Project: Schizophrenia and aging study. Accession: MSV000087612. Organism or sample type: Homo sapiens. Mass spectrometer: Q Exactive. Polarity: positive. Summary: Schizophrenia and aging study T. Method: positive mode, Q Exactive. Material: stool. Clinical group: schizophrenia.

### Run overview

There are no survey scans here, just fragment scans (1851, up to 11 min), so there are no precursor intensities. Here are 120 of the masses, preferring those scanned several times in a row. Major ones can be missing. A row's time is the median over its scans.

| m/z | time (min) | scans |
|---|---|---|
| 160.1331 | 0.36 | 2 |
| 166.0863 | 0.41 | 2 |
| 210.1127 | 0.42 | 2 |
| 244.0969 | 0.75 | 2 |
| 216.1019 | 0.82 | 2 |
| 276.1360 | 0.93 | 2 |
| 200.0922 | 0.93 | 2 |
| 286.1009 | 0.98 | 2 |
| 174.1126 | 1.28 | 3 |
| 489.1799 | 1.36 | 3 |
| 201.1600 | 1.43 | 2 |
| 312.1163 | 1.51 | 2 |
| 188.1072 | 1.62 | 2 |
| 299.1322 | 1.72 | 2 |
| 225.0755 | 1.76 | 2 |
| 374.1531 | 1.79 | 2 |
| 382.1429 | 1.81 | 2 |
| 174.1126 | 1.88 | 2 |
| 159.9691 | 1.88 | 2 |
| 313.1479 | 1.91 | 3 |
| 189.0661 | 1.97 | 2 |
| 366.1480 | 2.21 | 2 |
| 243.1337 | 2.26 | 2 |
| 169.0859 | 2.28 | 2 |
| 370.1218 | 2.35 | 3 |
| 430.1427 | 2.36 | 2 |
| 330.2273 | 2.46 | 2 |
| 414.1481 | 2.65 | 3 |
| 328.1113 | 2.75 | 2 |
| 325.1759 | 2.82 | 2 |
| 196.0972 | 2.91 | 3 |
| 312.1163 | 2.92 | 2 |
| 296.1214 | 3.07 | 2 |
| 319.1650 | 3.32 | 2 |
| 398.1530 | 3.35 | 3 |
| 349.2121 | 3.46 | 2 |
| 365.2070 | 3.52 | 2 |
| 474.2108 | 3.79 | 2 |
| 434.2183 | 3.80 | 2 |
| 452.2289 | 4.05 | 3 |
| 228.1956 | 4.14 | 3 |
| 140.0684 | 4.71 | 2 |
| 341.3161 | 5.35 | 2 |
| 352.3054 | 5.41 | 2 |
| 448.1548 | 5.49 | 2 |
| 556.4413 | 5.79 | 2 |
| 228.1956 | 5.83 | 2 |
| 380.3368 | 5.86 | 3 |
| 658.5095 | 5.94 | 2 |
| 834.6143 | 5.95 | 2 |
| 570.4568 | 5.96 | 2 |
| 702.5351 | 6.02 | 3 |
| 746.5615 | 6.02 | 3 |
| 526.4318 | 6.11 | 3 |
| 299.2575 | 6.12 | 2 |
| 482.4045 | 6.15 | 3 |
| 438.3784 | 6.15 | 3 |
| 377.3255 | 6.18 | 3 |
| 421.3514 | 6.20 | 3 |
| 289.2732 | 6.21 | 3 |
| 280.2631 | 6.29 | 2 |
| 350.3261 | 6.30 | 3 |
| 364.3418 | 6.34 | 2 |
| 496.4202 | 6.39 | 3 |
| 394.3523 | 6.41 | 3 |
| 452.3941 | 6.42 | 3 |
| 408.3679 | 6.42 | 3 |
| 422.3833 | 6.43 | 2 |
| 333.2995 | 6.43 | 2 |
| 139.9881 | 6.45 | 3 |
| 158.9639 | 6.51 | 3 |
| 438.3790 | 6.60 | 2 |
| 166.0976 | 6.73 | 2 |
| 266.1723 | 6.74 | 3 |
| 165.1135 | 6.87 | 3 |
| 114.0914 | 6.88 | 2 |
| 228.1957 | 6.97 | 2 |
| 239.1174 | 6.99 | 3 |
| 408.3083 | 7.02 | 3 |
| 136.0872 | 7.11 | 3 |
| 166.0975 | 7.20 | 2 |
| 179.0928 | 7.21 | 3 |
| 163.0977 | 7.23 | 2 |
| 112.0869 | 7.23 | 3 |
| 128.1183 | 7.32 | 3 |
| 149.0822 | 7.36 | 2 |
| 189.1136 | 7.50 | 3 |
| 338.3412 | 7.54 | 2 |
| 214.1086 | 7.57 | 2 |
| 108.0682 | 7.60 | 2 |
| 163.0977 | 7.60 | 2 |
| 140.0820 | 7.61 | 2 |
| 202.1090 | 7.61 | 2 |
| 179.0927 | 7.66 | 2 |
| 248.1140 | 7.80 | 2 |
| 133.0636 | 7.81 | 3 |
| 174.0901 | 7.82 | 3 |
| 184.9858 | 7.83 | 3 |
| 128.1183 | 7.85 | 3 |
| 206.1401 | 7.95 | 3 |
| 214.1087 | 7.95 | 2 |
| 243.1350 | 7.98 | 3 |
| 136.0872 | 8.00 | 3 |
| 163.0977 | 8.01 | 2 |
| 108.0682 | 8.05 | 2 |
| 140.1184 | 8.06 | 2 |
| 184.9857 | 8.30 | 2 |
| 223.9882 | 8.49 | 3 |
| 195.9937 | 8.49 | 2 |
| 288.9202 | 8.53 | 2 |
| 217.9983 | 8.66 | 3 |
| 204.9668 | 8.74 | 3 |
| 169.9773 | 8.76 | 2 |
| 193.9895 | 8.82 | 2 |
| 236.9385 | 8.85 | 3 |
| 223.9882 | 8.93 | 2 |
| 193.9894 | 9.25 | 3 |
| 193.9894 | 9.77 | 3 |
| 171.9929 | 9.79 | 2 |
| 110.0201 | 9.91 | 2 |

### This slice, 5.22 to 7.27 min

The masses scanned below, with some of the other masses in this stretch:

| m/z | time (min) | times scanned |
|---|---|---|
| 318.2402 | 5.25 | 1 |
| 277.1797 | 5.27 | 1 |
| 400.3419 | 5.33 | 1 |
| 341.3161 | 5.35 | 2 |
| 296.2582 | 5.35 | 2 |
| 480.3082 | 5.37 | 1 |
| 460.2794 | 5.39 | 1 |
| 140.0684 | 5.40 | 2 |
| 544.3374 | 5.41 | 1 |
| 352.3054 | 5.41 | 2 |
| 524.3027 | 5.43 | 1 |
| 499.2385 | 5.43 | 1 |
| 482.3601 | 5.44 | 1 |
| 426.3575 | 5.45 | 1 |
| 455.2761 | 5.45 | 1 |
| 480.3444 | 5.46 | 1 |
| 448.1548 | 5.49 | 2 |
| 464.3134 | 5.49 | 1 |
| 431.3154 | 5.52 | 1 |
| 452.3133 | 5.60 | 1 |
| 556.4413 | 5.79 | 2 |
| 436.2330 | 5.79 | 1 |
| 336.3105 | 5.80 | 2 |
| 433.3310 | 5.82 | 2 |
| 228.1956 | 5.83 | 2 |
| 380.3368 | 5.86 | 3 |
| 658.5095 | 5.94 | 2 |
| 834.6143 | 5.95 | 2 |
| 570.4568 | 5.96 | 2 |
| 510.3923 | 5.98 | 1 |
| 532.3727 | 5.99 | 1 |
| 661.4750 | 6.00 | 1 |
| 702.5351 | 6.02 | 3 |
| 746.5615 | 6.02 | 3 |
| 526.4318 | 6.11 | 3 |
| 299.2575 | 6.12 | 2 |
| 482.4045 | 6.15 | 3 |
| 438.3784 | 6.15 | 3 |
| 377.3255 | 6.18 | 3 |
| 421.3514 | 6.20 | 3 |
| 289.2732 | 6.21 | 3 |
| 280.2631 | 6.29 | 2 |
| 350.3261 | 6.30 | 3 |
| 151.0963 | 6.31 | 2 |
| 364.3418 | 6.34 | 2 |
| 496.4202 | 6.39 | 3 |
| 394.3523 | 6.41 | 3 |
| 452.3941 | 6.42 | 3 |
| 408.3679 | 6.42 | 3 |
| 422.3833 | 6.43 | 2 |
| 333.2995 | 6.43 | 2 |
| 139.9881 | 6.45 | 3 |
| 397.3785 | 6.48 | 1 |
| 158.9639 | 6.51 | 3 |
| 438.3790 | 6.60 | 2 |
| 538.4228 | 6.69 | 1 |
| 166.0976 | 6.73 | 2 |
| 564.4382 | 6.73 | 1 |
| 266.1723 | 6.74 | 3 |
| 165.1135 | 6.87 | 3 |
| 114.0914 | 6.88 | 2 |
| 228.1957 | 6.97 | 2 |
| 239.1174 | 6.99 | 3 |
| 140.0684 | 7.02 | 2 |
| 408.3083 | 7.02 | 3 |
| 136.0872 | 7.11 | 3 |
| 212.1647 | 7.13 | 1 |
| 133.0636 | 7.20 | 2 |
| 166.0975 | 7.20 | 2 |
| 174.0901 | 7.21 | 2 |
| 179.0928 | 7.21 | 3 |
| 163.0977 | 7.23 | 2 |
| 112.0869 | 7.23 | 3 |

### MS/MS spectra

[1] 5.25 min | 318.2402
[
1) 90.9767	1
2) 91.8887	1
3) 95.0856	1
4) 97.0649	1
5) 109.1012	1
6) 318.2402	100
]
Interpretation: Composition C18H33NNaO2+; not identified further. This ion alone may not settle the call. (p = 0.96).
Assigned peaks: 318.2402 C18H33NNaO2+ (precursor) | 109.1012 C8H13+ | 97.0649 C6H9O+ | 95.0856 C7H11+

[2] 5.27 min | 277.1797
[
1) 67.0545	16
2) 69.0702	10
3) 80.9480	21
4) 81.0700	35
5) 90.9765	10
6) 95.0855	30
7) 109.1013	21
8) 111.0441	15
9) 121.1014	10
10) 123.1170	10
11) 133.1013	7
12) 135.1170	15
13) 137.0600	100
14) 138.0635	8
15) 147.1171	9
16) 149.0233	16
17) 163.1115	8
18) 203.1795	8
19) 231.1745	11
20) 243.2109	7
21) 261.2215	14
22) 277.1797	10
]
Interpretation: Composition C17H25O3+; not identified further. (p = 1.00).
Assigned peaks: 277.1797 C17H25O3+ (precursor) | 231.1745 C16H23O+ (CH2O2 lost) | 203.1795 C15H23+ (C2H2O3 lost) | 163.1115 C11H15O+ | 149.0233 C8H5O3+ | 147.1171 C11H15+ | 137.0600 C8H9O2+ | 135.1170 C10H15+ | 133.1013 C10H13+ | 123.1170 C9H15+ | 121.1014 C9H13+ | 111.0441 C6H7O2+ | 109.1013 C8H13+ | 95.0855 C7H11+ | 81.0700 C6H9+ | 69.0702 C5H9+ | 67.0545 C5H7+

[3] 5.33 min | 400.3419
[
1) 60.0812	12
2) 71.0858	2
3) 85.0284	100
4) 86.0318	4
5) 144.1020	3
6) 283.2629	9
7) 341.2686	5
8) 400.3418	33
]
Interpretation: Composition C23H46NO4+; not identified further. (p = 1.00).
Assigned peaks: 400.3418 C23H46NO4+ (precursor) | 341.2686 C20H37O4+ (C3H9N lost) | 283.2629 C18H35O2+ | 85.0284 C4H5O2+ | 60.0812 C3H10N+

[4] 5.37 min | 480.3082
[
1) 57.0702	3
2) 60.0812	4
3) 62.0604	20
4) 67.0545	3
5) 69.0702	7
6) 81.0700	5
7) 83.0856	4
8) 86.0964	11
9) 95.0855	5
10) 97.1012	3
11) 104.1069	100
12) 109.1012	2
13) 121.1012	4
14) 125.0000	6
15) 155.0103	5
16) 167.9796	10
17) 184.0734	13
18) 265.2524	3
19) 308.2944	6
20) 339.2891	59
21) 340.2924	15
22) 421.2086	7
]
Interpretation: Composition C23H47NO7P+; not identified further. A better scan would help confirm this. (p = 0.98).
Assigned peaks: 339.2891 C21H39O3+ | 308.2944 C20H38NO+ | 184.0734 C5H15NO4P+ | 155.0103 C3H8O5P+ | 125.0000 C2H6O4P+ | 104.1069 C5H14NO+ | 95.0855 C7H11+ | 86.0964 C5H12N+ | 81.0700 C6H9+ | 69.0702 C5H9+ | 62.0604 C2H8NO+ | 60.0812 C3H10N+

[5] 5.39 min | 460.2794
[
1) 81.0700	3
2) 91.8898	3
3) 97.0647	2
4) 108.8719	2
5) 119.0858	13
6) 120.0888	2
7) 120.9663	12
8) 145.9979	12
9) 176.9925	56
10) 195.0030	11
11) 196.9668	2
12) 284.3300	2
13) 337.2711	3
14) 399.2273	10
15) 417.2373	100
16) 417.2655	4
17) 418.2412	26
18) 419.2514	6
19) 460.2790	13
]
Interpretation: A weak lead: LPE O-16:1, C21H44NO6P, [M+Na]+. (p = 0.54).
Assigned peaks: 460.2790 C21H44NNaO6P+ (precursor) | 417.2373 C19H39NaO6P+ (C2H5N lost) | 399.2273 C19H37NaO5P+ (C2H7NO lost) | 195.0030 C3H9NaO6P+ | 176.9925 C3H7NaO5P+ | 145.9979 C2H6NNaO3P+ | 119.0858 C9H11+

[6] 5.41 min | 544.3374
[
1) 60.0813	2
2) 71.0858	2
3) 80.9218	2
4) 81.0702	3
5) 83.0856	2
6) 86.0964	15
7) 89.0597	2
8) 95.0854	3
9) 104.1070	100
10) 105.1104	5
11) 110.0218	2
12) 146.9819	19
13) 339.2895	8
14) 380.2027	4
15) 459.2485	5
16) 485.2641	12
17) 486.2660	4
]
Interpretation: [M+Na]+ of LPC 18:1, C26H52NO7P; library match, given at the level the spectrum supports.
Assigned peaks: 485.2641 C23H43NaO7P+ (C3H9N lost) | 339.2895 C21H39O3+ | 146.9819 C2H5NaO4P+ | 104.1070 C5H14NO+ | 95.0854 C7H11+ | 86.0964 C5H12N+ | 83.0856 C6H11+ | 81.0702 C6H9+

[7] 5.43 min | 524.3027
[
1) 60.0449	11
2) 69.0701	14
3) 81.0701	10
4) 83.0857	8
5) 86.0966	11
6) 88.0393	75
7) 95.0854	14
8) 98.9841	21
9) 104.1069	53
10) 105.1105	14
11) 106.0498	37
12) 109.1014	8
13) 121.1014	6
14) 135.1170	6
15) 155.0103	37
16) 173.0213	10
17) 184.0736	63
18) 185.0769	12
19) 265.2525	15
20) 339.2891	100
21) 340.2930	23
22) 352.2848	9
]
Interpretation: Small ions: 135.1170 C10H15+, 121.1014 C9H13+, 109.1014 C8H13+, 106.0498 C3H8NO3+, 104.1069 C5H14NO+, 95.0854 C7H11+, 88.0393 C3H6NO2+, 86.0966 C5H12N+, 83.0857 C6H11+, 81.0701 C6H9+, 69.0701 C5H9+, 60.0449 C2H6NO+. No formula scored well. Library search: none.

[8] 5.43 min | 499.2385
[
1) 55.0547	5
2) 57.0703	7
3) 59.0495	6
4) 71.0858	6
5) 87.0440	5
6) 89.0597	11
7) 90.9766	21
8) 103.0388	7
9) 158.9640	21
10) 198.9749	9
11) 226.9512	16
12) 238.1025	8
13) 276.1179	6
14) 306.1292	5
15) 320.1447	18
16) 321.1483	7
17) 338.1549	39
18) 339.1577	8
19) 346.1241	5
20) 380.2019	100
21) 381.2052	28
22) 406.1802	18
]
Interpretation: Likely CC(C)c1c(C(=O)Nc2ccccc2)c(-c2ccccc2)c(-c2ccc(F)cc2)n1CCCCC(=O)O (C31H31FN2O3, [M+H]+). (p = 0.74).
Possible structures for C31H31FN2O3 [M+H]+ (probability): 0.74 CC(C)c1c(C(=O)Nc2ccccc2)c(-c2ccccc2)c(-c2ccc(F)cc2)n1CCCCC(=O)O | 0.26 other
Assigned peaks: 346.1241 C22H17FNO2+ | 320.1447 C21H19FNO+ | 306.1292 C20H17FNO+ | 276.1179 C19H15FN+ | 238.1025 C16H13FN+ | 103.0388 C4H7O3+ | 87.0440 C4H7O2+ (piece *CCCC(=O)O) | 71.0858 C5H11+ | 59.0495 C3H7O+ | 57.0703 C4H9+ | 55.0547 C4H7+

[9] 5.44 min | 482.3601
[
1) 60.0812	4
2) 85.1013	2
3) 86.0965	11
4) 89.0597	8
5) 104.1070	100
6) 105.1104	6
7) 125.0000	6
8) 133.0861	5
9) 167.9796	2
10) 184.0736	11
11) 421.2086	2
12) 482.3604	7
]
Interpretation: [M+H]+ of LPC O-16:0, C24H52NO6P; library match, given at the level the spectrum supports.
Assigned peaks: 482.3604 C24H53NO6P+ (precursor) | 184.0736 C5H15NO4P+ | 125.0000 C2H6O4P+ | 104.1070 C5H14NO+ | 86.0965 C5H12N+ | 85.1013 C6H13+ | 60.0812 C3H10N+

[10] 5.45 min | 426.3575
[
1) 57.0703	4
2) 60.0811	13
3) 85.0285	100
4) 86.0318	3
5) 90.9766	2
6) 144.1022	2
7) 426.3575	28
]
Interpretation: Composition C25H48NO4+; not identified further. (p = 1.00). Class: Fatty Acyls.
Assigned peaks: 426.3575 C25H48NO4+ (precursor) | 85.0285 C4H5O2+ | 60.0811 C3H10N+

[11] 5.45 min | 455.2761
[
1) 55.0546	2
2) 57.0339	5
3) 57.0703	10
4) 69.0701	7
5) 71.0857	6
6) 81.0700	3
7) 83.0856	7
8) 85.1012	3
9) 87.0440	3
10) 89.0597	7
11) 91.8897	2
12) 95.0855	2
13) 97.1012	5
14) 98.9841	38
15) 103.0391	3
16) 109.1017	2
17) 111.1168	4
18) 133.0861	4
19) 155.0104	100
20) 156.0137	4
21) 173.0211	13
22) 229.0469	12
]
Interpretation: Composition C21H44O8P+; not identified further. (p = 0.98). Class: Glycerophospholipids.
Assigned peaks: 229.0469 C6H14O7P+ | 173.0211 C3H10O6P+ | 155.0104 C3H8O5P+ | 98.9841 H4O4P+ | 97.1012 C7H13+ | 89.0597 C4H9O2+ | 83.0856 C6H11+ | 71.0857 C5H11+ | 69.0701 C5H9+ | 57.0703 C4H9+ | 57.0339 C3H5O+

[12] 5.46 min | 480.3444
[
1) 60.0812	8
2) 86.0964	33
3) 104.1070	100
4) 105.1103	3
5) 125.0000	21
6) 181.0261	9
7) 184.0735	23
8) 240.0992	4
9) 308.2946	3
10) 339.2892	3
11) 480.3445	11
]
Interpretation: Composition C24H51NO6P+; not identified further. (p = 1.00).
Assigned peaks: 480.3445 C24H51NO6P+ (precursor) | 240.0992 C8H19NO5P+ | 184.0735 C5H15NO4P+ | 181.0261 C5H10O5P+ | 125.0000 C2H6O4P+ | 104.1070 C5H14NO+ | 86.0964 C5H12N+ | 60.0812 C3H10N+

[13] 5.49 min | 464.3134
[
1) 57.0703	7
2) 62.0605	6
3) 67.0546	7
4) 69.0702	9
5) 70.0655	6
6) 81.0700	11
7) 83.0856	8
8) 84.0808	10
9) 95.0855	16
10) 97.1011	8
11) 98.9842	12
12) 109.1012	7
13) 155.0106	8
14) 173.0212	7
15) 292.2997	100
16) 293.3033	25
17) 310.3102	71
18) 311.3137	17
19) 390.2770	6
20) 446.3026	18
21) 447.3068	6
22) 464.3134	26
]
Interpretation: Ion C23H47NO6P+, likely [M+H]+ of C23H46NO6P; structure open. (p = 0.96).
Possible structures for C23H46NO6P [M+H]+ (probability): 0.13 CCCCCC=CCC=CCCCCCCCCNCCOP(=O)(O)OCC(O)CO (in silico) | 0.87 other
Assigned peaks: 464.3134 C23H47NO6P+ (precursor) | 446.3026 C23H45NO5P+ (H2O lost) | 390.2770 C20H41NO4P+ (C3H6O2 lost) | 310.3102 C20H40NO+ | 292.2997 C20H38N+ | 173.0212 C3H10O6P+ | 155.0106 C3H8O5P+ | 109.1012 C8H13+ | 98.9842 H4O4P+ | 97.1011 C7H13+ | 95.0855 C7H11+ | 84.0808 C5H10N+ | 83.0856 C6H11+ | 81.0700 C6H9+ | 70.0655 C4H8N+ | 69.0702 C5H9+ | 67.0546 C5H7+ | 62.0605 C2H8NO+ | 57.0703 C4H9+

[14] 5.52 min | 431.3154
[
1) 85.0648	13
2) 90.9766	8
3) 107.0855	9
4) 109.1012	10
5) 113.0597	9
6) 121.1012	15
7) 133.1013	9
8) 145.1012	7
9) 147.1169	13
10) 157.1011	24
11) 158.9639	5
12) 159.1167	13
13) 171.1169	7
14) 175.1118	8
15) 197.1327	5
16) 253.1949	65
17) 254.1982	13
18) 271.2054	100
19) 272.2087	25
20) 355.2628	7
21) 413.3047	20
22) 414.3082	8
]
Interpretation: Composition C27H43O4+; not identified further. (p = 1.00).
Assigned peaks: 413.3047 C27H41O3+ (H2O lost) | 355.2628 C24H35O2+ (C3H8O2 lost) | 271.2054 C19H27O+ | 253.1949 C19H25+ | 197.1327 C15H17+ | 175.1118 C12H15O+ | 171.1169 C13H15+ | 159.1167 C12H15+ | 157.1011 C12H13+ | 147.1169 C11H15+ | 145.1012 C11H13+ | 133.1013 C10H13+ | 121.1012 C9H13+ | 113.0597 C6H9O2+ | 109.1012 C8H13+ | 107.0855 C8H11+ | 85.0648 C5H9O+

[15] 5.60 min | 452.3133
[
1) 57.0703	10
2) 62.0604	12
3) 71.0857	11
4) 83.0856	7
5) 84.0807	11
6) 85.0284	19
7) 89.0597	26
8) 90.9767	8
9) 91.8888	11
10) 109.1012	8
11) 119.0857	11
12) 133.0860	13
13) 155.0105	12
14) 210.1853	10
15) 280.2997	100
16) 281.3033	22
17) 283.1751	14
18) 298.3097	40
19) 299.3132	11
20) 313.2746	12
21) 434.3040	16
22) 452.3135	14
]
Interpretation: Ion C22H47NO6P+, likely [M+H]+ of C22H46NO6P; structure open. (p = 0.82). Class: Glycerophospholipids.
Assigned peaks: 452.3135 C22H47NO6P+ (precursor) | 434.3040 C22H45NO5P+ (H2O lost) | 313.2746 C19H37O3+ | 298.3097 C19H40NO+ | 280.2997 C19H38N+ | 210.1853 C13H24NO+ | 155.0105 C3H8O5P+ | 119.0857 C9H11+ | 109.1012 C8H13+ | 85.0284 C4H5O2+ | 84.0807 C5H10N+ | 83.0856 C6H11+ | 71.0857 C5H11+ | 62.0604 C2H8NO+ | 57.0703 C4H9+

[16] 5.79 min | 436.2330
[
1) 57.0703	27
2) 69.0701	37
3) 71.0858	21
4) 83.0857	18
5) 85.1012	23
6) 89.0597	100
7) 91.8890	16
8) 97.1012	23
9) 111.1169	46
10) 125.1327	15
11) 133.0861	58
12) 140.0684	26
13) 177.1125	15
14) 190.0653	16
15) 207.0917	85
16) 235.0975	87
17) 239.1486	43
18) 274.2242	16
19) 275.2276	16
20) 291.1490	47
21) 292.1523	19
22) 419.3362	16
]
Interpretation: Small ions: 133.0861 C6H13O3+, 125.1327 C9H17+, 111.1169 C8H15+, 97.1012 C7H13+, 89.0597 C4H9O2+, 85.1012 C6H13+, 83.0857 C6H11+, 71.0858 C5H11+, 69.0701 C5H9+, 57.0703 C4H9+. No formula scored well. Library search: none.

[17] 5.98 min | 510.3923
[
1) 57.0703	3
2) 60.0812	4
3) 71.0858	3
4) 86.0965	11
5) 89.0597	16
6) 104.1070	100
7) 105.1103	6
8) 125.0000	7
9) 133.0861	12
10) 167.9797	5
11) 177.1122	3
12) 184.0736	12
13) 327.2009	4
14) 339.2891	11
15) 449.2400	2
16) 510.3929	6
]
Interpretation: Ion C26H57NO6P+, likely [M+H]+ of C26H56NO6P; structure open. (p = 0.92). Class: Glycerophospholipids.
Assigned peaks: 510.3929 C26H57NO6P+ (precursor) | 184.0736 C5H15NO4P+ | 125.0000 C2H6O4P+ | 104.1070 C5H14NO+ | 86.0965 C5H12N+

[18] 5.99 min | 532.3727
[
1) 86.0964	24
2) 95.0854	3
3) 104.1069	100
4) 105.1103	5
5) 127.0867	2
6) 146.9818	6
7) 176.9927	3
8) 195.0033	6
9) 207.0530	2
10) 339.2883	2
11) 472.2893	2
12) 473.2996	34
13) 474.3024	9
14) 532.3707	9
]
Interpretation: Appears at about the same time as scan 17, and together they fit one molecule, C26H56NO6P, as [M+H]+ there and [M+Na]+ here. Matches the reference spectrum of LPC O-18:0: C26H56NO6P, ion [M+Na]+. Branching and the place of the chain on the backbone are not determined.
Assigned peaks: 532.3707 C26H56NNaO6P+ (precursor) | 473.2996 C23H47NaO6P+ (C3H9N lost) | 146.9818 C2H5NaO4P+ | 104.1069 C5H14NO+ | 86.0964 C5H12N+

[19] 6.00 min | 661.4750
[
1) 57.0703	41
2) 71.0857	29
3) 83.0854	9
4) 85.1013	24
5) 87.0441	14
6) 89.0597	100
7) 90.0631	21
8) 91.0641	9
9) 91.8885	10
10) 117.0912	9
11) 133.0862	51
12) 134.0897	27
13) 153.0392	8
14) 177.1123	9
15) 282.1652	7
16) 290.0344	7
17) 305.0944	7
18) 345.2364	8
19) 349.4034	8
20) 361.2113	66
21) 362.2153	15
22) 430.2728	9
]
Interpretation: Small ions: 133.0862 C6H13O3+, 117.0912 C6H13O2+, 89.0597 C4H9O2+, 87.0441 C4H7O2+, 85.1013 C6H13+, 83.0854 C6H11+, 71.0857 C5H11+, 57.0703 C4H9+. No formula scored well. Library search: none.

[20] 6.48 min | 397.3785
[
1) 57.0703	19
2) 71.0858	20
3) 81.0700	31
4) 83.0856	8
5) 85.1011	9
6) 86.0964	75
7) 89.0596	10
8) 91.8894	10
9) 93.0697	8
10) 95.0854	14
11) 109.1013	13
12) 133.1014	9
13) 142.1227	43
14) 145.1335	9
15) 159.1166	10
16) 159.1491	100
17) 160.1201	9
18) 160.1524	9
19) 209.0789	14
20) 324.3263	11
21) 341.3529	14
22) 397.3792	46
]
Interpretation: Ion C24H49N2O2+, likely [M+H]+ of C24H48N2O2; structure open. (p = 0.89).
Possible structures for C24H48N2O2 [M+H]+ (probability): 0.13 CCCCCCCCCCCCCCCC(=O)NCCCCCNC(=O)CC (in silico) | 0.87 other
Assigned peaks: 397.3792 C24H49N2O2+ (precursor) | 341.3529 C21H45N2O+ (C3H4O lost) | 324.3263 C21H42NO+ (C3H7NO lost) | 159.1491 C8H19N2O+ | 159.1166 C12H15+ | 145.1335 C7H17N2O+ | 142.1227 C8H16NO+ | 133.1014 C10H13+ | 109.1013 C8H13+ | 95.0854 C7H11+ | 93.0697 C7H9+ | 86.0964 C5H12N+ | 85.1011 C6H13+ | 83.0856 C6H11+ | 81.0700 C6H9+ | 71.0858 C5H11+ | 57.0703 C4H9+

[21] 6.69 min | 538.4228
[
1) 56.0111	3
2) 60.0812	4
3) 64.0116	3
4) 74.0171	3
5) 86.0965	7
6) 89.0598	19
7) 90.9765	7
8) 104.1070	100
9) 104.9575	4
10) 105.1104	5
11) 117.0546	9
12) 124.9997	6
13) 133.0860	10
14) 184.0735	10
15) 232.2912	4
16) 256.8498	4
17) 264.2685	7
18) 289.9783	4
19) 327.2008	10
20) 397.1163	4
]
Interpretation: Ion C28H61NO6P+, likely [M+H]+ of C28H60NO6P; structure open. (p = 0.90).
Possible structures for C28H60NO6P [M+H]+ (probability): 0.06 CC(C)CCCC(C)CCCC(C)CCCC(C)CCC(OP(=O)([O-])OCC[N+](C)(C)C)C(O)CO | 0.05 CCCCCCCCCCCCCCCCCCOCC(COP(=O)([O-])OCC[N+](C)(C)C)OCC | 0.03 CC(C)CCCC(C)CCCC(C)CCCC(C)CCOCC(O)COP(=O)([O-])OCC[N+](C)(C)C (in silico) | 0.86 other
Assigned peaks: 264.2685 C18H34N+ | 184.0735 C5H15NO4P+ | 124.9997 C2H6O4P+ | 117.0546 C5H9O3+ | 104.1070 C5H14NO+ | 86.0965 C5H12N+

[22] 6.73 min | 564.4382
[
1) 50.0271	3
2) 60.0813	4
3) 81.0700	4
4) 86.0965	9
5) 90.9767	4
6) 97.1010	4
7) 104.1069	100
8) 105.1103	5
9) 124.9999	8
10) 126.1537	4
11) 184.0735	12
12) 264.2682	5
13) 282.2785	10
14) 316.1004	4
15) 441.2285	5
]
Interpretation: Ion C30H63NO6P+, likely [M+H]+ of C30H62NO6P; structure open. (p = 0.92).
Assigned peaks: 282.2785 C18H36NO+ | 264.2682 C18H34N+ | 184.0735 C5H15NO4P+ | 124.9999 C2H6O4P+ | 104.1069 C5H14NO+ | 86.0965 C5H12N+ | 81.0700 C6H9+ | 60.0813 C3H10N+

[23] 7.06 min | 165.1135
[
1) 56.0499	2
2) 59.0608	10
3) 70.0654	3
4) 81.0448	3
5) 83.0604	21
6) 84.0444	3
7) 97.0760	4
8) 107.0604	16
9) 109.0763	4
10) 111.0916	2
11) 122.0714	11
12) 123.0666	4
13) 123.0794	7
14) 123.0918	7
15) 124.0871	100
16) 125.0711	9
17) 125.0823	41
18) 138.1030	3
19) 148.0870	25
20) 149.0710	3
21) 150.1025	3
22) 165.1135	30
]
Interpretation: Composition C8H13N4+; not identified further. (p = 1.00).
Assigned peaks: 165.1135 C8H13N4+ (precursor) | 148.0870 C8H10N3+ (NH3 lost) | 125.0823 C5H9N4+ (C3H4 lost) | 124.0871 C6H10N3+ (C2H3N lost) | 123.0918 C7H11N2+ (CH2N2 lost) | 122.0714 C6H8N3+ (C2H5N lost) | 109.0763 C6H9N2+ (C2H4N2 lost) | 107.0604 C6H7N2+ (C2H6N2 lost) | 97.0760 C5H9N2+ (C3H4N2 lost) | 83.0604 C4H7N2+ (C4H6N2 lost) | 59.0608 C2H7N2+

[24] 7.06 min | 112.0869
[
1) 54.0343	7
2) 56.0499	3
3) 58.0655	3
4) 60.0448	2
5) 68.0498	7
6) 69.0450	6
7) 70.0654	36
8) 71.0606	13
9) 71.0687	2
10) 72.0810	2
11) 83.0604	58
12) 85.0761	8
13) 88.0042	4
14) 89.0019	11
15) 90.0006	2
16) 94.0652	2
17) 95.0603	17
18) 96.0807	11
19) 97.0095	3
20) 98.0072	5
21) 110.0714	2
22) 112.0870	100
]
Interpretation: Composition C5H10N3+; not identified further. (p = 1.00).
Assigned peaks: 112.0870 C5H10N3+ (precursor) | 95.0603 C5H7N2+ (NH3 lost) | 85.0761 C4H9N2+ (HCN lost) | 83.0604 C4H7N2+ (CH3N lost) | 72.0810 C4H10N+ (CN2 lost) | 71.0606 C3H7N2+ (C2H3N lost) | 70.0654 C4H8N+ (CH2N2 lost) | 69.0450 C3H5N2+ (C2H5N lost) | 68.0498 C4H6N+ (CH4N2 lost) | 58.0655 C3H8N+ (C2H2N2 lost) | 56.0499 C3H6N+ (C2H4N2 lost) | 54.0343 C3H4N+ (C2H6N2 lost)

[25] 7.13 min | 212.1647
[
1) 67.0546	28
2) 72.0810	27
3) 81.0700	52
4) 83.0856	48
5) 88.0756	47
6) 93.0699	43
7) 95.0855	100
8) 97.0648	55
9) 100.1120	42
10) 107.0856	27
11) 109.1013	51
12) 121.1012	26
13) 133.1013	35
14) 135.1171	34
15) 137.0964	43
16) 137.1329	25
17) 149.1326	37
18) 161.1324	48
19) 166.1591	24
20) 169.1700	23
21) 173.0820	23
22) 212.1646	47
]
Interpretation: Composition C12H22NO2+; not identified further. (p = 1.00).
Assigned peaks: 212.1646 C12H22NO2+ (precursor) | 166.1591 C11H20N+ (CH2O2 lost) | 149.1326 C11H17+ (CH5NO2 lost) | 137.1329 C10H17+ (C2H5NO2 lost) | 137.0964 C9H13O+ (C3H9NO lost) | 135.1171 C10H15+ (C2H7NO2 lost) | 133.1013 C10H13+ | 121.1012 C9H13+ (C3H9NO2 lost) | 109.1013 C8H13+ | 107.0856 C8H11+ | 97.0648 C6H9O+ | 95.0855 C7H11+ | 93.0699 C7H9+ | 83.0856 C6H11+ | 81.0700 C6H9+ | 67.0546 C5H7+

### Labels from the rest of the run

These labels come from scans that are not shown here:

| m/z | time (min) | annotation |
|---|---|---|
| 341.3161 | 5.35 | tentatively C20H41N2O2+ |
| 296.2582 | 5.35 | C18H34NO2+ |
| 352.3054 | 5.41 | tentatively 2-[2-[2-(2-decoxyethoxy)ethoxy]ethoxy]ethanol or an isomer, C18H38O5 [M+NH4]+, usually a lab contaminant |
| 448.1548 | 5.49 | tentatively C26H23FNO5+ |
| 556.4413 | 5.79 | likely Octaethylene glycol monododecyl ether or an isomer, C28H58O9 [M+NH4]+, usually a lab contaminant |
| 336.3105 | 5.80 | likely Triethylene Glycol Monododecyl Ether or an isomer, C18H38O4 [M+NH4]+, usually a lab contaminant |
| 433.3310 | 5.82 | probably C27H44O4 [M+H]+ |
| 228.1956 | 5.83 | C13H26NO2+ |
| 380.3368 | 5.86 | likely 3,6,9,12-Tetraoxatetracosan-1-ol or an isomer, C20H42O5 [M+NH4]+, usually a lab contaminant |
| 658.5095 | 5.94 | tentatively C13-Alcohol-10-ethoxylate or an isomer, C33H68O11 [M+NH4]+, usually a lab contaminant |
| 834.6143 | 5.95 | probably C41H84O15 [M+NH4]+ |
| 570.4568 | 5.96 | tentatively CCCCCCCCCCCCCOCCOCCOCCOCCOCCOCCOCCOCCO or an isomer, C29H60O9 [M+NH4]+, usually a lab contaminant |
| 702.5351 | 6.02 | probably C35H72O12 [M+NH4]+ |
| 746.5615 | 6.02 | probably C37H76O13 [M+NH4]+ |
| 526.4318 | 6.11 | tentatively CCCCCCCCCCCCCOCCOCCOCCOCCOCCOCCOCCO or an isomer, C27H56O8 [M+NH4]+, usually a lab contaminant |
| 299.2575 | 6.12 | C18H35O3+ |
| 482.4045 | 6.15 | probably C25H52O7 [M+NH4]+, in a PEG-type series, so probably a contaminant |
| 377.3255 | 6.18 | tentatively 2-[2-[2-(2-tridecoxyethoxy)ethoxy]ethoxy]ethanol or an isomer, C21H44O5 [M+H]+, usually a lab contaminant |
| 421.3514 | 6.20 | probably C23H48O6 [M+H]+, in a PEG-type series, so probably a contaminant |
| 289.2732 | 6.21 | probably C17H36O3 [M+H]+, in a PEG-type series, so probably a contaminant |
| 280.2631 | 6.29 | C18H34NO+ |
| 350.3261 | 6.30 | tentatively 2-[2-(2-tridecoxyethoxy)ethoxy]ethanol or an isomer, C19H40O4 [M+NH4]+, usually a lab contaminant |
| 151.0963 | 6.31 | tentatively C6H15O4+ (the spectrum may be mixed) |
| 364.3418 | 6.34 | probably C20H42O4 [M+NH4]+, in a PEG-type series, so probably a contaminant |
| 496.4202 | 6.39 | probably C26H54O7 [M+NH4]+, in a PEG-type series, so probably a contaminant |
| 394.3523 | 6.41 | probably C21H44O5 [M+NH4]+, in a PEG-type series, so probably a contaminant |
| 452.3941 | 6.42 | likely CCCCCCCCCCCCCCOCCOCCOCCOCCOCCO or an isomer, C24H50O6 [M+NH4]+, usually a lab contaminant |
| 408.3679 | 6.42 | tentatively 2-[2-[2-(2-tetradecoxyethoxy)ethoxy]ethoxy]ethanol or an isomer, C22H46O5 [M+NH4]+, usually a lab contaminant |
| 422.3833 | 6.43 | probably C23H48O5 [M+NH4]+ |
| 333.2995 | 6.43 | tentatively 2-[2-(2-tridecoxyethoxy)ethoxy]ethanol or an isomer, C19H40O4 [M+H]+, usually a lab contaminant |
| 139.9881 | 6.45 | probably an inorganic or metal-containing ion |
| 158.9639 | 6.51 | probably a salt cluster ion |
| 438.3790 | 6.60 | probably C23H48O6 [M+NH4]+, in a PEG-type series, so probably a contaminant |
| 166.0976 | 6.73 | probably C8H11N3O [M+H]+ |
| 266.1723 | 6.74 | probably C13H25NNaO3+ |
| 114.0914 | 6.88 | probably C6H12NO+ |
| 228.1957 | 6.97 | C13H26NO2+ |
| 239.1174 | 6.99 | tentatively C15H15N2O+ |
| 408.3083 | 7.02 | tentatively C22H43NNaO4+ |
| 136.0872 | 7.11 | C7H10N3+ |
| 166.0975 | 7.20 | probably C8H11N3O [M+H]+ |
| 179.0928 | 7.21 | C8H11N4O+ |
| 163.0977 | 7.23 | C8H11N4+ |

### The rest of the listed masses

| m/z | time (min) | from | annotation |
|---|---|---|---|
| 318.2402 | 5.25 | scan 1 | probably C18H33NNaO2+ |
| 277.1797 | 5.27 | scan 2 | C17H25O3+ |
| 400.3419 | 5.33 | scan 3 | C23H46NO4+ |
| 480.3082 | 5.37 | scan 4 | probably C23H47NO7P+ |
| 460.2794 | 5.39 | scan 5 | tentatively LPE O-16:1, C21H44NO6P [M+Na]+ |
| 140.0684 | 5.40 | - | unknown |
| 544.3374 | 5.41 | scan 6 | putatively LPC 18:1, C26H52NO7P [M+Na]+ |
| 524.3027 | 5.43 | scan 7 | unknown |
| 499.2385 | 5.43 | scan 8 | likely CC(C)c1c(C(=O)Nc2ccccc2)c(-c2ccccc2)c(-c2ccc(F)cc2)n1CCCCC(=O)O, C31H31FN2O3 [M+H]+ |
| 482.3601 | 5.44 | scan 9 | putatively LPC O-16:0, C24H52NO6P [M+H]+ |
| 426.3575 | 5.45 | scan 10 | C25H48NO4+ |
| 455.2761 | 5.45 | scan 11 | C21H44O8P+ |
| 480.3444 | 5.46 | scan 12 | C24H51NO6P+ |
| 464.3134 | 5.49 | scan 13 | probably C23H46NO6P [M+H]+ |
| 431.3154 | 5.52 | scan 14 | C27H43O4+ |
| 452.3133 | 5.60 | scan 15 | probably C22H46NO6P [M+H]+ |
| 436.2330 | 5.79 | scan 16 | unknown |
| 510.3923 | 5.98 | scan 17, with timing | probably [M+H]+ of the molecule that gives 532.3727 (putatively LPC O-18:0) |
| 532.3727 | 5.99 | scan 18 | putatively LPC O-18:0, C26H56NO6P [M+Na]+ |
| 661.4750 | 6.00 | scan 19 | unknown |
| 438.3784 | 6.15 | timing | probably [M+NH4]+ of the molecule that gives 421.3514 (C23H48O6), in a PEG-type series, so probably a contaminant |
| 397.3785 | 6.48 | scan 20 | probably C24H48N2O2 [M+H]+ |
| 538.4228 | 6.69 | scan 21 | probably C28H60NO6P [M+H]+ |
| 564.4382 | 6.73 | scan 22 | probably C30H62NO6P [M+H]+ |
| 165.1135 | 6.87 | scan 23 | C8H13N4+ |
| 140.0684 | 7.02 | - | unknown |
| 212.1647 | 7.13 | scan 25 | C12H22NO2+ |
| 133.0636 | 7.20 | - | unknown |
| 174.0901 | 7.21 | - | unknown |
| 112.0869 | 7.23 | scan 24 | C5H10N3+ |

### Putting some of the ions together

- At 5.99 min, 2 masses probably come from one molecule, putatively LPC O-18:0 (C26H56NO6P): 532.3727 [M+Na]+ and 510.3923 [M+H]+.
- At 6.20 min, 2 masses probably come from one molecule, C23H48O6, in a PEG-type series, so probably a contaminant: 421.3514 [M+H]+ and 438.3784 [M+NH4]+.